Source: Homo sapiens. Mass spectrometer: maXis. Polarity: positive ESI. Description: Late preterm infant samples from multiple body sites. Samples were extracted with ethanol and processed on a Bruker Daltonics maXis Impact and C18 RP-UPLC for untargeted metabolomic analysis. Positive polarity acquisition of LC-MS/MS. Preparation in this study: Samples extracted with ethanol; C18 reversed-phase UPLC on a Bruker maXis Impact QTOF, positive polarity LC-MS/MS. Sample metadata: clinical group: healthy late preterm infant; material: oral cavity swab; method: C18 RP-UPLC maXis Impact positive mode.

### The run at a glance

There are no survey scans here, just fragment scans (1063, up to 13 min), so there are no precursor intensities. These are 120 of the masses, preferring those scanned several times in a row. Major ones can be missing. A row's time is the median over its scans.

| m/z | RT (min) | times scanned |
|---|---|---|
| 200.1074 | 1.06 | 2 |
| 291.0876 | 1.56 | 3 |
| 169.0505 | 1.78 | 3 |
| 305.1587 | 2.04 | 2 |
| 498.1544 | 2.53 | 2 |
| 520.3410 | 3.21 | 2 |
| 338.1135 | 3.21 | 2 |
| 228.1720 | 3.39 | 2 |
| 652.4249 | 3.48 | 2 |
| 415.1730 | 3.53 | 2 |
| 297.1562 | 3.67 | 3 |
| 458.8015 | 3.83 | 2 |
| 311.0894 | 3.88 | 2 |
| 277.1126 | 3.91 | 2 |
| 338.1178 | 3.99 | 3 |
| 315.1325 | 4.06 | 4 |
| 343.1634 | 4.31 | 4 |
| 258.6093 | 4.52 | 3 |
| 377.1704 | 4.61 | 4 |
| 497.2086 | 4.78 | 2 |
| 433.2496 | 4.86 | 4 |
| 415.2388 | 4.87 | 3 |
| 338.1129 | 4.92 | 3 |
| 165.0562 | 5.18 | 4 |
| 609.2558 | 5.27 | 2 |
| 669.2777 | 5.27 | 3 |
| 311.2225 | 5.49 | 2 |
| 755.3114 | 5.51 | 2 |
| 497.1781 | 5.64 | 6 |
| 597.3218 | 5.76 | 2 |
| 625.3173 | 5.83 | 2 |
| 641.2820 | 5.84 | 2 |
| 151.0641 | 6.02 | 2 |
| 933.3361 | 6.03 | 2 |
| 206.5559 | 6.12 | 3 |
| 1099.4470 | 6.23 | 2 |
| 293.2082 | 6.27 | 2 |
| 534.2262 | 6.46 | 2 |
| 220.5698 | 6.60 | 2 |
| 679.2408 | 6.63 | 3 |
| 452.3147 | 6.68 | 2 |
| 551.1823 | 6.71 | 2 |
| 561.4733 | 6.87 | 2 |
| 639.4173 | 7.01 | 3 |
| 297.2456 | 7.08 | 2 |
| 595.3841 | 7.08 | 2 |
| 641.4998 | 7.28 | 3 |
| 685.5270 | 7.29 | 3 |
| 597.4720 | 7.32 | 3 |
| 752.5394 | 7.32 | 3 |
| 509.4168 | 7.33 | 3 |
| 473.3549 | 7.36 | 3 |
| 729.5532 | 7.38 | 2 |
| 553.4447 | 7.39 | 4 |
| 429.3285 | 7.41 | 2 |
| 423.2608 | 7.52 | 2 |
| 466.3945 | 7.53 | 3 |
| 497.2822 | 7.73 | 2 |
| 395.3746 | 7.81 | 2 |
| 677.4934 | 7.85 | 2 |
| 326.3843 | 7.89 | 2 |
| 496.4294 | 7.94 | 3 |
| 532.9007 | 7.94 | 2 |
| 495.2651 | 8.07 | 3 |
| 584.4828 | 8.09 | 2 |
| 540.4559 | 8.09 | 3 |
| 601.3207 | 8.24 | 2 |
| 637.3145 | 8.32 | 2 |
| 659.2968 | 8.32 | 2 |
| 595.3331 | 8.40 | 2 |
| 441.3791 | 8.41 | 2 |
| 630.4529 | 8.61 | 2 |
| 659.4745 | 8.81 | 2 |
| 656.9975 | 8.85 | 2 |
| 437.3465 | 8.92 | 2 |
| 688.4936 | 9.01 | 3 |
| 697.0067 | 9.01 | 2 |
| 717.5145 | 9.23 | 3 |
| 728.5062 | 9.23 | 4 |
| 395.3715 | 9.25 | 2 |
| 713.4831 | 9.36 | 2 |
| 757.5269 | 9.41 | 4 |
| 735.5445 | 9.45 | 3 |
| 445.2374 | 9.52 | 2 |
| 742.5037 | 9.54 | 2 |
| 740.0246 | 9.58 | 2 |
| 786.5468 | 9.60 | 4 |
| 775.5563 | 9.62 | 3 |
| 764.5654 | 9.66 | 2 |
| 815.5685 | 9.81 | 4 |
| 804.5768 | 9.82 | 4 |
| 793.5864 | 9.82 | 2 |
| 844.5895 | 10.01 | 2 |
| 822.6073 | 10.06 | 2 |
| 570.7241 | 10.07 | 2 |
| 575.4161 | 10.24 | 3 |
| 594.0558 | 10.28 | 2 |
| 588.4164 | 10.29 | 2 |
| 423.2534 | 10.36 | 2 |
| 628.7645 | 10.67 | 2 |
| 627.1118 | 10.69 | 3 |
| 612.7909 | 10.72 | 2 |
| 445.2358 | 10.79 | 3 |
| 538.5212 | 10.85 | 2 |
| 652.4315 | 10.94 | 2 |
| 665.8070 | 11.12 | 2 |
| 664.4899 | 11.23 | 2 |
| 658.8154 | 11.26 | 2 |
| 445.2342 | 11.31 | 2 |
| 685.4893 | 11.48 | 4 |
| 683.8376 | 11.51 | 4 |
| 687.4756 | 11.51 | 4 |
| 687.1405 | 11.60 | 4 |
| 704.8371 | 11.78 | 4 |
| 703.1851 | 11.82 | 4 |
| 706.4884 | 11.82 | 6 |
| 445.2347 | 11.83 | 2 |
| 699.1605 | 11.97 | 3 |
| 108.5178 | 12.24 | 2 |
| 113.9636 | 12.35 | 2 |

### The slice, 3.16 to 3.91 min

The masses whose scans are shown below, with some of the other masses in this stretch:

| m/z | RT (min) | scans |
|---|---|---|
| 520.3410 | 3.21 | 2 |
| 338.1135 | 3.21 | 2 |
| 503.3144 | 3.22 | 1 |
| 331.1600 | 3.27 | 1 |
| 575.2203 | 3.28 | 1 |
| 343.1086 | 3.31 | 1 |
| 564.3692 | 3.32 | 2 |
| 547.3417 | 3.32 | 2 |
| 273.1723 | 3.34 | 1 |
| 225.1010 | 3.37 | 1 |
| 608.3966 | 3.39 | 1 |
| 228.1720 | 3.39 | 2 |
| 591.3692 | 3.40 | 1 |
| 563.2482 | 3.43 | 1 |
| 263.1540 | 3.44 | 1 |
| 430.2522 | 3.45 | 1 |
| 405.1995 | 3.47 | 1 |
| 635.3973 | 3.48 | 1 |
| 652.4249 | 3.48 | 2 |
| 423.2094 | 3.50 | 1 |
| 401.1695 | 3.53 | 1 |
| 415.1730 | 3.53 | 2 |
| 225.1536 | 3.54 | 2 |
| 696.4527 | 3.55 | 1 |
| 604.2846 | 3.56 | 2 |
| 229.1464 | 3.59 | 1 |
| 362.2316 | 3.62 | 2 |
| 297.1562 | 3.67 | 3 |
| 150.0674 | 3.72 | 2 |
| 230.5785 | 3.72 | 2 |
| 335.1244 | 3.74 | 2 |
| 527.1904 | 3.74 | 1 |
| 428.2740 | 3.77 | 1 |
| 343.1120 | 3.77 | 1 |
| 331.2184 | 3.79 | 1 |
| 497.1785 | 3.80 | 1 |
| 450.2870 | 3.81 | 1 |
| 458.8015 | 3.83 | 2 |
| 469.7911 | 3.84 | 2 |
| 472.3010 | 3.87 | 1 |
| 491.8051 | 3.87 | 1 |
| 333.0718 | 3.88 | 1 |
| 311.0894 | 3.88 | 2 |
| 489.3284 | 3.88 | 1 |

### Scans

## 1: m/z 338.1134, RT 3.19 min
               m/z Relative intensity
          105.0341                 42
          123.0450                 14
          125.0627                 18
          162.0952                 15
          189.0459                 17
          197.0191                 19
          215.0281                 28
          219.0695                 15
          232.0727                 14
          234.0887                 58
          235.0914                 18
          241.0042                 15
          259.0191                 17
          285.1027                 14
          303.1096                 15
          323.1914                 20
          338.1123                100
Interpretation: Tentative formulas, best first: C16H18F2N3OS+, score 0.88. The first would be C16H17F2N3OS as [M+H]+. Assuming C16H18F2N3OS+: assigned ions: 234.0887 C9H14F2N3S+, 232.0727 C9H12F2N3S+, 215.0281 C11H7N2OS+, 189.0459 C10H6FN2O+, 105.0341 C7H5O+.

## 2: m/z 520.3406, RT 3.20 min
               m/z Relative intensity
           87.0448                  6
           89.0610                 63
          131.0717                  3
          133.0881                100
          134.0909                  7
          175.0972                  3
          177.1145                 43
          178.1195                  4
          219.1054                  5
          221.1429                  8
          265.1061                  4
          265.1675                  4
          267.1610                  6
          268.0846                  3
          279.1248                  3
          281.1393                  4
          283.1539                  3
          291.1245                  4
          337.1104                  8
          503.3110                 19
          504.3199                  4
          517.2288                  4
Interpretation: Likely undecaethylene glycol, OCCOCCOCCOCCOCCOCCOCCOCCOCCOCCOCCO (C22H46O12, [M+NH4]+). (p = 0.83). Likely class: Organooxygen compounds.
Possible structures for C22H46O12 [M+NH4]+ (probability): undecaethylene glycol, OCCOCCOCCOCCOCCOCCOCCOCCOCCOCCOCCO: 0.83 | none of these: 0.17
Peak assignments: m/z 87.0448 C4H7O2+ | m/z 89.0610 C4H9O2+ | m/z 133.0881 C6H13O3+ | m/z 177.1145 C8H17O4+ | m/z 267.1610 C15H23O4+ | m/z 281.1393 C15H21O5+ | m/z 503.3110 C22H47O12+

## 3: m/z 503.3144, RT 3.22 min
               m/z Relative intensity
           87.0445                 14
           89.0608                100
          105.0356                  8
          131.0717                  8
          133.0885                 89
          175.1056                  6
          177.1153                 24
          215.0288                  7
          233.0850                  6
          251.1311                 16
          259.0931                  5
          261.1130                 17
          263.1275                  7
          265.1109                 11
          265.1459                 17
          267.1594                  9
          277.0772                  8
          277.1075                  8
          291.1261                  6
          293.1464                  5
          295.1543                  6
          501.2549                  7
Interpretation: Appears at about the same time as scan 2, and together they fit one molecule, C22H46O12, as [M+NH4]+ there and [M+H]+ here. Going by this scan only: By mass alone: 89.0608 C4H9O2+, 87.0445 C4H7O2+. Possible markers: 89.0608 (polyethylene glycol unit).

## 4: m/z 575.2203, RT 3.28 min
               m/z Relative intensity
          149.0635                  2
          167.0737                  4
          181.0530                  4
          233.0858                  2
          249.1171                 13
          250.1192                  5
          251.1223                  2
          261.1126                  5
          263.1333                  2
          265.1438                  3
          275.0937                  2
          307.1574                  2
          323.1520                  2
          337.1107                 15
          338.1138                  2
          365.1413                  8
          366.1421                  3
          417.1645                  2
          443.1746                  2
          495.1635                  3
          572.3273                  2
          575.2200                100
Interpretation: Best ion formula, uncertain: C31H36NaO9+. A better scan would help confirm this. (p = 0.72).
Peak assignments: m/z 275.0937 C15H15O5+ | m/z 307.1574 C17H23O5+ | m/z 323.1520 C17H23O6+ | m/z 337.1107 C20H17O5+ | m/z 417.1645 C24H26NaO5+ | m/z 443.1746 C24H27O8+

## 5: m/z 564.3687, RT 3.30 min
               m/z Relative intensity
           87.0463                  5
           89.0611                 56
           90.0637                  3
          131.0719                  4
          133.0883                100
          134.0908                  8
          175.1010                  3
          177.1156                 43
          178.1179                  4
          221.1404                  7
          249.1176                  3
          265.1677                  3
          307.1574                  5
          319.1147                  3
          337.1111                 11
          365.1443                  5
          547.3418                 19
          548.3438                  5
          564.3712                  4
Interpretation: Losses from the precursor: NH3 to 547.3418. By mass alone: 89.0611 C4H9O2+, 87.0463 C4H7O2+. Possible markers: 89.0611 (polyethylene glycol unit).

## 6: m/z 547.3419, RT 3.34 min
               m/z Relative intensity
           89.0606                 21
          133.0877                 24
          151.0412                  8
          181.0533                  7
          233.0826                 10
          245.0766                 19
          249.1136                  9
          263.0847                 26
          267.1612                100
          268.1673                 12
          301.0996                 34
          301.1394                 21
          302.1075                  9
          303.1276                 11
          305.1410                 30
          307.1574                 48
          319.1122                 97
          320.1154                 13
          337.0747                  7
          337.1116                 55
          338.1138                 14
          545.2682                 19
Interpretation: By mass alone: 89.0606 C4H9O2+. Possible markers: 89.0606 (polyethylene glycol unit). Tentative formulas, best first: C27H51N2O7S+, score 0.14.

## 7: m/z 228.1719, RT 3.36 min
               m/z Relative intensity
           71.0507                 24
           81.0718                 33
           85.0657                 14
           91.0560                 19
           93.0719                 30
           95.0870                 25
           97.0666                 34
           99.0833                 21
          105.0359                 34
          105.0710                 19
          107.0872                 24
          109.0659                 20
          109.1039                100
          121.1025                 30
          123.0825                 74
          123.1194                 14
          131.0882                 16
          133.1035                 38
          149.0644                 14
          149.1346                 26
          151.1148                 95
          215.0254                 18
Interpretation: By mass alone: 149.1346 C11H17+, 123.0825 C8H11O+, 121.1025 C9H13+, 107.0872 C8H11+, 95.0870 C7H11+, 93.0719 C7H9+, 81.0718 C6H9+.

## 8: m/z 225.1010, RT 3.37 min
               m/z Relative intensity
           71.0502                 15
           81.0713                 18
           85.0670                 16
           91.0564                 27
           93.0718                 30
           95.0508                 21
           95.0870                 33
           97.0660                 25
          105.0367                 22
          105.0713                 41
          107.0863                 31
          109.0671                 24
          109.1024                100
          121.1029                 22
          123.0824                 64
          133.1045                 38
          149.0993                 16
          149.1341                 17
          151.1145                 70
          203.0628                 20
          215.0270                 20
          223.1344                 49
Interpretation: By mass alone: 121.1029 C9H13+, 109.1024 C8H13+, 95.0870 C7H11+, 93.0718 C7H9+, 85.0670 C5H9O+, 81.0713 C6H9+.

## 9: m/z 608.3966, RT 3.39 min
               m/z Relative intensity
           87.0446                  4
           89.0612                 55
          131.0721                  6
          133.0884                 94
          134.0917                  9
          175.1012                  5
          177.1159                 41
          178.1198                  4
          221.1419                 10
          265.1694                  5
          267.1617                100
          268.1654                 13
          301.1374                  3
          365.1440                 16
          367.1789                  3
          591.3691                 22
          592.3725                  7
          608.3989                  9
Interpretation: Losses from the precursor: NH3 to 591.3691. By mass alone: 89.0612 C4H9O2+. Possible markers: 89.0612 (polyethylene glycol unit).

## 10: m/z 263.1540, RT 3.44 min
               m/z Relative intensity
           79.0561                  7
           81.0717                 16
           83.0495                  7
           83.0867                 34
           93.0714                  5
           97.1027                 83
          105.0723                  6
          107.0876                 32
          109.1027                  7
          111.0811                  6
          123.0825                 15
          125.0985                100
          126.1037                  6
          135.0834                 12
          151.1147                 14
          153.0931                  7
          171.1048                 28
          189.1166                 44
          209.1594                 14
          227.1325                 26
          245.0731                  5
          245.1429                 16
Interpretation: Losses from the precursor: H2O to 245.1429, 2 H2O to 227.1325. By mass alone: 109.1027 C8H13+, 107.0876 C8H11+, 97.1027 C7H13+, 93.0714 C7H9+, 83.0867 C6H11+, 81.0717 C6H9+, 79.0561 C6H7+.

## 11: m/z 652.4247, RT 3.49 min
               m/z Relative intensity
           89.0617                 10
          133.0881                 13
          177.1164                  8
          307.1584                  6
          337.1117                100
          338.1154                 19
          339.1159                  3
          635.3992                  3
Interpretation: By mass alone: 89.0617 C4H9O2+. Tentative formulas, best first: C39H58NO7+, score 0.25.

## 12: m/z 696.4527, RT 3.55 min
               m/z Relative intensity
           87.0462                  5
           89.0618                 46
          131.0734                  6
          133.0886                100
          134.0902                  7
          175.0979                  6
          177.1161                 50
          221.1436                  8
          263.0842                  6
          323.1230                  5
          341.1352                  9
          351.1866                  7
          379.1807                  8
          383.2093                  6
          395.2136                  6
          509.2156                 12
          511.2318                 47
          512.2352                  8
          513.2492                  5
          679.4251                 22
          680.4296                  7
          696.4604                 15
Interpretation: Losses from the precursor: NH3 to 679.4251. By mass alone: 89.0618 C4H9O2+, 87.0462 C4H7O2+. Possible markers: 89.0618 (polyethylene glycol unit). Tentative formulas, best first: C34H66NO13+, score 0.40.

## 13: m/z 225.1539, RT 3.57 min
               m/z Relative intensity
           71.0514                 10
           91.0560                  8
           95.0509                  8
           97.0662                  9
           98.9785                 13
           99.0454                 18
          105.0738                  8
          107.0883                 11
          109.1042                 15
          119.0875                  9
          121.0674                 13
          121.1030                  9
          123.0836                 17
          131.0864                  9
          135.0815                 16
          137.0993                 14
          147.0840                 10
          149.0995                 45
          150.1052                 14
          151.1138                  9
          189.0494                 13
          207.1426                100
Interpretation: Losses from the precursor: H2O to 207.1426.

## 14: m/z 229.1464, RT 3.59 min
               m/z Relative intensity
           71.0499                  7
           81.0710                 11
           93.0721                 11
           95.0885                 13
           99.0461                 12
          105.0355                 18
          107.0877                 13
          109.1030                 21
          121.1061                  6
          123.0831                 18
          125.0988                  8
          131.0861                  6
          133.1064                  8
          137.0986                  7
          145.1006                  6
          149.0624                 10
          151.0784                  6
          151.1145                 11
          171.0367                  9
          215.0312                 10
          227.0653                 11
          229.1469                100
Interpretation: Best ion formula, uncertain: C12H21O4+. A better scan would help confirm this.

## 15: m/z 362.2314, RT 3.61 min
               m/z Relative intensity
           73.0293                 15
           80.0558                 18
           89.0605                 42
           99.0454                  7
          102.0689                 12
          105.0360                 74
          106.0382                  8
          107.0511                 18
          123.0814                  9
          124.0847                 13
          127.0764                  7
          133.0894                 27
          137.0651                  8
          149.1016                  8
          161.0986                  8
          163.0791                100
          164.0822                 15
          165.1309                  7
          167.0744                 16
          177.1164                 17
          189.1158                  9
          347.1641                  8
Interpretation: By mass alone: 89.0605 C4H9O2+, 73.0293 C3H5O2+. Possible markers: 89.0605 (polyethylene glycol unit).

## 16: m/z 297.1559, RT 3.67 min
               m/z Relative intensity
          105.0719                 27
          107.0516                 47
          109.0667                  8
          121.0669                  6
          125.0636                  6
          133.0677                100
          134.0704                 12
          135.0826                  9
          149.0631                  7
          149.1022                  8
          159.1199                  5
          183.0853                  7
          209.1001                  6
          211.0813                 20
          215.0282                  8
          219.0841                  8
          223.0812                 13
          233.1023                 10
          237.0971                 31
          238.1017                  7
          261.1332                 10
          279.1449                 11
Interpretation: Losses from the precursor: H2O to 279.1449. By mass alone: 109.0667 C7H9O+.

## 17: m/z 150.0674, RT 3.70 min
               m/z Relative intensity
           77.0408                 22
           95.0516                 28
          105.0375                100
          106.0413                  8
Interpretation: Likely formula C7H7N3O ([M+H]+, ion C7H8N3O+). Much of the strong signal is not assigned to this ion.

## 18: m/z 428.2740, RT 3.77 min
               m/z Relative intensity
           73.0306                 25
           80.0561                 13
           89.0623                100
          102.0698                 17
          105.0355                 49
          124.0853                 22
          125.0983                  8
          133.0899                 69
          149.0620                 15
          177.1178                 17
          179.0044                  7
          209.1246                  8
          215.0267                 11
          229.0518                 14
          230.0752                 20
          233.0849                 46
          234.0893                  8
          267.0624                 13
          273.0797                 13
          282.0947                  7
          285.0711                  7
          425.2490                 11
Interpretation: By mass alone: 125.0983 C8H13O+, 73.0306 C3H5O2+.

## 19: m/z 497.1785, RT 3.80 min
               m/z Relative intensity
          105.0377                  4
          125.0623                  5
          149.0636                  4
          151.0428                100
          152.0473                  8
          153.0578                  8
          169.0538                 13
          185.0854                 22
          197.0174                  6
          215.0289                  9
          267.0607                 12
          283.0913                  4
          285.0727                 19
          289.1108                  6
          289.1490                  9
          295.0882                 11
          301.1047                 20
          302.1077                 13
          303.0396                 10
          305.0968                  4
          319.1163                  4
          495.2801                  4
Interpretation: Tentative formulas, best first: C22H29N2O11+, score 0.10.

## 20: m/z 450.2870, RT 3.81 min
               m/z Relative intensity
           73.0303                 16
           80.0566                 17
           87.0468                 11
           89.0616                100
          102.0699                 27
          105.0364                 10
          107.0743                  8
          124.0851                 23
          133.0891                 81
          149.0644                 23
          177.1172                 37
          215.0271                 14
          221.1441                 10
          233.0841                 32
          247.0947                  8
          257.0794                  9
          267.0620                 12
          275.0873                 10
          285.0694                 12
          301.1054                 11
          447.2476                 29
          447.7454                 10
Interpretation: By mass alone: 89.0616 C4H9O2+, 73.0303 C3H5O2+. Possible markers: 89.0616 (polyethylene glycol unit).

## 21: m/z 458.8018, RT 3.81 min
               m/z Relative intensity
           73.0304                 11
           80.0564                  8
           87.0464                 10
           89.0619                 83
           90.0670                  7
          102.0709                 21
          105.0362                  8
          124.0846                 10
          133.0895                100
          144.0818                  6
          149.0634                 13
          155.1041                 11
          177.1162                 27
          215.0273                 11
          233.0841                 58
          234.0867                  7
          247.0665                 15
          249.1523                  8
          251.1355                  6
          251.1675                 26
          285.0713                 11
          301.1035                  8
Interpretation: By mass alone: 144.0818 C10H10N+, 89.0619 C4H9O2+, 73.0304 C3H5O2+. Possible markers: 89.0619 (polyethylene glycol unit).

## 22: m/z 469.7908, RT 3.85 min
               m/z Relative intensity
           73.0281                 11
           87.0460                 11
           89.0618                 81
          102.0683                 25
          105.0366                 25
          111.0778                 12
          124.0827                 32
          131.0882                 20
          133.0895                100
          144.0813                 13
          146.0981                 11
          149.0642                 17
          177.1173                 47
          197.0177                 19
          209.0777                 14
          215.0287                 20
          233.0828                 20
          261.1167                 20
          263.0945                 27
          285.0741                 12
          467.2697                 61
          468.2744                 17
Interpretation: By mass alone: 89.0618 C4H9O2+, 87.0460 C4H7O2+, 73.0281 C3H5O2+. Possible markers: 89.0618 (polyethylene glycol unit).

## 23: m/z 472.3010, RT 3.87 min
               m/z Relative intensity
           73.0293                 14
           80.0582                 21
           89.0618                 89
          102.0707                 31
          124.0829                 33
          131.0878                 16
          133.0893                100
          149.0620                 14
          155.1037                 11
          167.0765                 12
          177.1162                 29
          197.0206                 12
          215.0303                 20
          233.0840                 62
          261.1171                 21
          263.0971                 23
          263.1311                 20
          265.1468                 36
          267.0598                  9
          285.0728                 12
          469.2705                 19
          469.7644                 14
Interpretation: By mass alone: 89.0618 C4H9O2+, 73.0293 C3H5O2+. Possible markers: 89.0618 (polyethylene glycol unit).

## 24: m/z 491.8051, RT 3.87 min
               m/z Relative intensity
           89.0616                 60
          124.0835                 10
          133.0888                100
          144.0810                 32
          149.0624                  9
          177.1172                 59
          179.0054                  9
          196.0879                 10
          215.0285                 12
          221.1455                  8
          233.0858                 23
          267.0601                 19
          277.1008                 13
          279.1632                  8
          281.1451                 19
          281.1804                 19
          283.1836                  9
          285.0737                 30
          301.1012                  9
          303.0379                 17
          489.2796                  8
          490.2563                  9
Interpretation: By mass alone: 89.0616 C4H9O2+. Possible markers: 89.0616 (polyethylene glycol unit).

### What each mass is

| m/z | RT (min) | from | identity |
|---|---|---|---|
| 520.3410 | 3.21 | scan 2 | likely undecaethylene glycol, C22H46O12 [M+NH4]+, usually a lab contaminant |
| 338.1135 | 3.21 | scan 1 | no label |
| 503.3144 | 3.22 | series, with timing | probably [M+H]+ of the molecule that gives 520.3410 (likely undecaethylene glycol), usually a lab contaminant |
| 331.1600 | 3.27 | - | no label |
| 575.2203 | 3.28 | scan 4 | tentatively C31H36NaO9+ |
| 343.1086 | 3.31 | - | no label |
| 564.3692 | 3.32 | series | probably a PEG-type polymer or detergent, in a series 44.026 Da apart in neutral mass |
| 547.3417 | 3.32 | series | probably a PEG-type polymer or detergent, in a series 44.026 Da apart in neutral mass |
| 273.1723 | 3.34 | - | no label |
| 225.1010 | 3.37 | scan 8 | no label |
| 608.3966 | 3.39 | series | probably a PEG-type polymer or detergent, in a series 44.026 Da apart in neutral mass |
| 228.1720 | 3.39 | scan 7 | no label |
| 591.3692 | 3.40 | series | probably a PEG-type polymer or detergent, in a series 44.026 Da apart in neutral mass |
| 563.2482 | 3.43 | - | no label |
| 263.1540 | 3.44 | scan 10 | no label |
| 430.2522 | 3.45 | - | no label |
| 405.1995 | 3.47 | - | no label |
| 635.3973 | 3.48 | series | probably a PEG-type polymer or detergent, in a series 44.026 Da apart in neutral mass |
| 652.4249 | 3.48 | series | probably a PEG-type polymer or detergent, in a series 44.026 Da apart in neutral mass |
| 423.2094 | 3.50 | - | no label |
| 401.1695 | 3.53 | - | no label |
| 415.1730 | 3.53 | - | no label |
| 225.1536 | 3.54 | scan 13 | no label |
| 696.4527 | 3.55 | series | probably a PEG-type polymer or detergent, in a series 44.026 Da apart in neutral mass |
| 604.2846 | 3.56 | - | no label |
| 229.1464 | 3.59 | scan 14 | tentatively C12H21O4+ |
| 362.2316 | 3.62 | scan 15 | no label |
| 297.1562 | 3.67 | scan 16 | no label |
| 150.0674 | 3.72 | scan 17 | probably C7H7N3O [M+H]+ (the spectrum may be mixed) |
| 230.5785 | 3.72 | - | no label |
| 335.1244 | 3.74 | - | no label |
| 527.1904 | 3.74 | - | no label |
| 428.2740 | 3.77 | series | probably a PEG-type polymer or detergent, in a series 44.026 Da apart in neutral mass |
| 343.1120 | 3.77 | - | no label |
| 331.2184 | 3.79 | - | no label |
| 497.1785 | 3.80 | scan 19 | no label |
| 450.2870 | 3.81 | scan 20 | no label |
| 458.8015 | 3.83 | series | probably a PEG-type polymer or detergent, in a series 44.026 Da apart in neutral mass |
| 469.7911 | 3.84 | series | probably a PEG-type polymer or detergent, in a series 44.026 Da apart in neutral mass |
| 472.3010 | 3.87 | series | probably a PEG-type polymer or detergent, in a series 44.026 Da apart in neutral mass |
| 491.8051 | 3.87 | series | probably a PEG-type polymer or detergent, in a series 44.026 Da apart in neutral mass |
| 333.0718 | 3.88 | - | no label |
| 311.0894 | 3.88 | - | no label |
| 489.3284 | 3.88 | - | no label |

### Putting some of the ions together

- At 3.21 min, 2 masses probably come from one molecule, likely undecaethylene glycol (C22H46O12), usually a lab contaminant: 520.3410 [M+NH4]+ and 503.3144 [M+H]+.